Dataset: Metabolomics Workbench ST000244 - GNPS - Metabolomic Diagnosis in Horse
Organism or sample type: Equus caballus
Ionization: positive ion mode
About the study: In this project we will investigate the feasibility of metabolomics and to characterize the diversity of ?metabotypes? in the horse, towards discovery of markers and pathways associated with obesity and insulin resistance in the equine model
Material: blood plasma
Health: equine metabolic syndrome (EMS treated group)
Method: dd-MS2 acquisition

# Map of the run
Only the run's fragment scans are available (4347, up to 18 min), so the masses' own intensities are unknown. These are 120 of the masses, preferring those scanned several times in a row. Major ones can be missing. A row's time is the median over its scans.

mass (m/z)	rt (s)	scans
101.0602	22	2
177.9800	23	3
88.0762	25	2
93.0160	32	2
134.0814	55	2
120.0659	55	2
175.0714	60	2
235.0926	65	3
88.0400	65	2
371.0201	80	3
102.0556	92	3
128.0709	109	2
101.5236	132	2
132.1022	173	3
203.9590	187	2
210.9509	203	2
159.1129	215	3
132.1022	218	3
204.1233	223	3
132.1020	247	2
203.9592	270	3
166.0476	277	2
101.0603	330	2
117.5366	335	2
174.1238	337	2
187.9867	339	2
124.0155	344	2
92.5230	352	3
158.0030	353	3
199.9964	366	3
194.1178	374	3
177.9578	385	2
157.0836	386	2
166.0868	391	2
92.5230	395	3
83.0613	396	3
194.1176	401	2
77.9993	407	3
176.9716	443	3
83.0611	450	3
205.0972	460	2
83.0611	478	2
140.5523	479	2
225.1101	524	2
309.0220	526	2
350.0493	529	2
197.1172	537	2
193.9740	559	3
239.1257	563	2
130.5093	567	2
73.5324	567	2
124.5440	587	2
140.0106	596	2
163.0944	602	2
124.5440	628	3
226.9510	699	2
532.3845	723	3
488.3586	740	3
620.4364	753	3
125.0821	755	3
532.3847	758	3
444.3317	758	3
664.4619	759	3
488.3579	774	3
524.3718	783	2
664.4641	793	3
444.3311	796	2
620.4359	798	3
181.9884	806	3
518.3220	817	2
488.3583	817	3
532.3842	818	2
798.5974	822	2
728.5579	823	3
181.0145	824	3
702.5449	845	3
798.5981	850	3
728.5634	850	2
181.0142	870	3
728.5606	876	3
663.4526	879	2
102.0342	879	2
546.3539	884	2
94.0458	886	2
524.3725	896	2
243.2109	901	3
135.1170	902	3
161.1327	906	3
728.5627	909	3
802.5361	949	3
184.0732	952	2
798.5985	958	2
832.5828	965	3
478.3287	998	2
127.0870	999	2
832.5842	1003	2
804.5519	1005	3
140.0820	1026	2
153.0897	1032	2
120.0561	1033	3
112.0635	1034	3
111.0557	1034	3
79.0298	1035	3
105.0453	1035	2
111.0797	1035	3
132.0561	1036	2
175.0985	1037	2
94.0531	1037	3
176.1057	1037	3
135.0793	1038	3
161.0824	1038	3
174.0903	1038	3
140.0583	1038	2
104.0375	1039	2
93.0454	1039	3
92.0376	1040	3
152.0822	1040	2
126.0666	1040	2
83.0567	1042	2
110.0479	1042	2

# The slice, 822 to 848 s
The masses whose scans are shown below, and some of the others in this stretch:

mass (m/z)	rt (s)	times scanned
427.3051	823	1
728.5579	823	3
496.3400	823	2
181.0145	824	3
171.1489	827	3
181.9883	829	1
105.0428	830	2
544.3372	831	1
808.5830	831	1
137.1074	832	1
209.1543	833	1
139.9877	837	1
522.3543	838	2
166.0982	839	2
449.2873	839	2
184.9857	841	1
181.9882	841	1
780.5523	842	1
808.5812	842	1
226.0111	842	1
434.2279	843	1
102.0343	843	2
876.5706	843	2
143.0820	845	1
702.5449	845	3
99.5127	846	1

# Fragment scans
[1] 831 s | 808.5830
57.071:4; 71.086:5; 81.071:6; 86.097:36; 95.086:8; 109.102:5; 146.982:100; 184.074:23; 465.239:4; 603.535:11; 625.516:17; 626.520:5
Likely formula C44H84NO8P ([M+Na]+, ion C44H84NNaO8P+). Likely class: Glycerophospholipids.
Assigned peaks:
- 465.239 C23H39NaO6P+
- 146.982 C2H5NaO4P+
- 109.102 C8H13+
- 95.086 C7H11+
- 86.097 C5H12N+
- 81.071 C6H9+
- 71.086 C5H11+
- 57.071 C4H9+

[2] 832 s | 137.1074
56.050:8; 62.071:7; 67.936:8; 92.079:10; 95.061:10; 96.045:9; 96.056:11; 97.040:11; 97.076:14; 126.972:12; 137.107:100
Likely formula C8H12N2 ([M+H]+, ion C8H13N2+).

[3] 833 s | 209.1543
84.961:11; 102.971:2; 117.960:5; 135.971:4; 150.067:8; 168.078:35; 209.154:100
Tentative composition C13H21O2+. This spectrum alone may not be enough to confirm it.

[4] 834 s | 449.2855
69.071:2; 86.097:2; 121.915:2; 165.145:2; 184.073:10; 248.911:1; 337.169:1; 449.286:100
By mass alone: 86.097 C5H12N+, 69.071 C5H9+. No formula scored well. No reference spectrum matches.

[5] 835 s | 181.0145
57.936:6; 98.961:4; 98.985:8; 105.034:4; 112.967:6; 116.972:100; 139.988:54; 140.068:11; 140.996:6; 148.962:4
Reads as inorganic or metal-containing ion.

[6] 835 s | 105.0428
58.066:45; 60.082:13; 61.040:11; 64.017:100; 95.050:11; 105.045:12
No formula scored well. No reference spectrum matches.

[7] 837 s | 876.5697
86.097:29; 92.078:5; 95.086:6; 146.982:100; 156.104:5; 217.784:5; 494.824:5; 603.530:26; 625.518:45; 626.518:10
By mass alone: 95.086 C7H11+, 86.097 C5H12N+. No formula scored well. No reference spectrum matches.

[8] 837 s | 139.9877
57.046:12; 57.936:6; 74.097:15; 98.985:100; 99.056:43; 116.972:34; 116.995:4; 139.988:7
No formula scored well. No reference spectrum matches.

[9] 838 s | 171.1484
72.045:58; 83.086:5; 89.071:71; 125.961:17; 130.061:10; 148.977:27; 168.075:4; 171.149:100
Tentatively 3-Cyclohexyl-1,1-dimethylurea, CN(C)C(=O)NC1CCCCC1 (C9H18N2O, [M+H]+).
Possible structures for C9H18N2O [M+H]+ (probability):
- 3-Cyclohexyl-1,1-dimethylurea, CN(C)C(=O)NC1CCCCC1, p=54%
- not listed, p=46%
Assigned peaks:
- 171.149 precursor
- 89.071 C3H9N2O+ (C6H10 lost)
- 83.086 C6H11+ (C3H8N2O lost)
- 72.045 C3H6NO+ (C6H13N lost)

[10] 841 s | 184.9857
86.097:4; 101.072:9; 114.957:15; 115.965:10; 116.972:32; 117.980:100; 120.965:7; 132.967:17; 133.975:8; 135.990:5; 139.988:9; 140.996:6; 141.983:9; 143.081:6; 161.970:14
Reads as inorganic or metal-containing ion.

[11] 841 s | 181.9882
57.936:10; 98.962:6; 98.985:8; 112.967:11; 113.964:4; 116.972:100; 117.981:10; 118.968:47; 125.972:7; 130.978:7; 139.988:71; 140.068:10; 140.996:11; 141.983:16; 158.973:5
Reads as inorganic or metal-containing ion.

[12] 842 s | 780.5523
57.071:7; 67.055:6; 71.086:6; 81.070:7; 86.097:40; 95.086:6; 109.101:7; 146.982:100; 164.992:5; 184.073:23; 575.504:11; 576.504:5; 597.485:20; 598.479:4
Likely formula C42H80NO8P ([M+Na]+, ion C42H80NNaO8P+).
Assigned peaks:
- 164.992 C2H7NaO5P+
- 146.982 C2H5NaO4P+
- 109.101 C8H13+
- 95.086 C7H11+
- 86.097 C5H12N+
- 81.070 C6H9+
- 71.086 C5H11+
- 67.055 C5H7+
- 57.071 C4H9+

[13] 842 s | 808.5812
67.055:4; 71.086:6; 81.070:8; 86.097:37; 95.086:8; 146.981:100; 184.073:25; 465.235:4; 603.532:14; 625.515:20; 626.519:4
Tentative composition C44H84NNaO8P+.
Assigned peaks:
- 146.981 C2H5NaO4P+
- 95.086 C7H11+
- 86.097 C5H12N+
- 81.070 C6H9+
- 71.086 C5H11+
- 67.055 C5H7+

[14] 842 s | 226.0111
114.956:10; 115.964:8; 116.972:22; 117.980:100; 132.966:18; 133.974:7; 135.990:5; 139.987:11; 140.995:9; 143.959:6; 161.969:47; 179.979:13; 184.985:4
Reads as inorganic or metal-containing ion.

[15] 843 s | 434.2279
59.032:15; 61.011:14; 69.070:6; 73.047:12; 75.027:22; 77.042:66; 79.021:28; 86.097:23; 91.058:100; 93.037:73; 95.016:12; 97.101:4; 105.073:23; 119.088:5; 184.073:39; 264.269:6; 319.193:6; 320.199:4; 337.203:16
By mass alone: 86.097 C5H12N+, 69.070 C5H9+. No formula scored well. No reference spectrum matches.

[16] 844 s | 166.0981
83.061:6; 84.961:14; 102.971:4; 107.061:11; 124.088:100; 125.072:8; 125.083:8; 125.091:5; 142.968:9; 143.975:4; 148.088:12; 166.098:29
Likely formula C8H11N3O ([M+H]+, ion C8H12N3O+).
Possible structures for C8H11N3O [M+H]+ (probability):
- N-(2,4-diaminophenyl)acetamide, CC(=O)Nc1ccc(N)cc1N, p=8%
- CC(=O)Nc1cnc(C)nc1C (in silico), p=5%
- N-(2,5-dimethylpyrimidin-4-yl)acetamide, CC(=O)Nc1nc(C)ncc1C (in silico), p=3%
- not listed, p=84%
Assigned peaks:
- 166.098 precursor
- 148.088 C8H10N3+ (H2O lost)
- 125.072 C6H9N2O+ (C2H3N lost)
- 124.088 C6H10N3+ (C2H2O lost)
- 107.061 C6H7N2+ (C2H5NO lost)
- 83.061 C4H7N2+ (C4H5NO lost)

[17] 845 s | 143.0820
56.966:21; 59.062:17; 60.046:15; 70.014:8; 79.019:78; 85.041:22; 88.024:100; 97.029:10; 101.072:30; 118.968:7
Likely formula C6H10N2O2 ([M+H]+, ion C6H11N2O2+).
Possible structures for C6H10N2O2 [M+H]+ (probability):
- N-(1-acetamidoethenyl)acetamide, C=C(NC(C)=O)NC(C)=O, p=15%
- not listed, p=85%
Assigned peaks:
- 101.072 C4H9N2O+ (C2H2O lost)
- 97.029 C5H5O2+ (CH6N2 lost)
- 85.041 C3H5N2O+ (C3H6O lost)
- 79.019 C5H3O+
- 60.046 C2H6NO+ (C4H5NO lost)
- 59.062 C2H7N2+ (C4H4O2 lost)

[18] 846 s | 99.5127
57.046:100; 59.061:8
No formula scored well. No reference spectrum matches.

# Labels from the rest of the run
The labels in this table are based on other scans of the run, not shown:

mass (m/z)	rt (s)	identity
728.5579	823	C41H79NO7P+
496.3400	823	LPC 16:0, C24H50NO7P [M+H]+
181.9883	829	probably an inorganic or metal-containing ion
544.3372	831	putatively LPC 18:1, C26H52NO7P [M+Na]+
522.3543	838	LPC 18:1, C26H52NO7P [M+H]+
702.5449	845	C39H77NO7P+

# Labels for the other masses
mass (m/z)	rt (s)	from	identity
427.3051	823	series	likely an ethoxylated polymer, one of a series 44.026 Da apart in neutral mass
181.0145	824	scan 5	probably an inorganic or metal-containing ion
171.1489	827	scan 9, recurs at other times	tentatively 3-Cyclohexyl-1,1-dimethylurea, C9H18N2O [M+H]+ (perhaps background, or a peak's tail)
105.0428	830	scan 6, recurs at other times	unassigned (perhaps background, or a peak's tail)
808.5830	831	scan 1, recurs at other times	probably C44H84NO8P [M+Na]+ (perhaps background, or a peak's tail)
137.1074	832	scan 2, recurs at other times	probably C8H12N2 [M+H]+ (perhaps background, or a peak's tail)
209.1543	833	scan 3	tentatively C13H21O2+
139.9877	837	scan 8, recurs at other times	unassigned (perhaps background, or a peak's tail)
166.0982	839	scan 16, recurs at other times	probably C8H11N3O [M+H]+ (perhaps background, or a peak's tail)
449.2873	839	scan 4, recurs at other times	unassigned (perhaps background, or a peak's tail)
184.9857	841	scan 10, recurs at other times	probably an inorganic or metal-containing ion (perhaps background, or a peak's tail)
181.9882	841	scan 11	probably an inorganic or metal-containing ion
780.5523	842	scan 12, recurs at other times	probably C42H80NO8P [M+Na]+ (perhaps background, or a peak's tail)
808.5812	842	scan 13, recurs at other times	tentatively C44H84NNaO8P+ (perhaps background, or a peak's tail)
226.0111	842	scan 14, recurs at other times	probably an inorganic or metal-containing ion (perhaps background, or a peak's tail)
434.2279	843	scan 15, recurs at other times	unassigned (perhaps background, or a peak's tail)
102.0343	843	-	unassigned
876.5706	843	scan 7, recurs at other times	unassigned (perhaps background, or a peak's tail)
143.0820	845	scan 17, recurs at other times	probably C6H10N2O2 [M+H]+ (perhaps background, or a peak's tail)
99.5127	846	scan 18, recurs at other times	unassigned (perhaps background, or a peak's tail)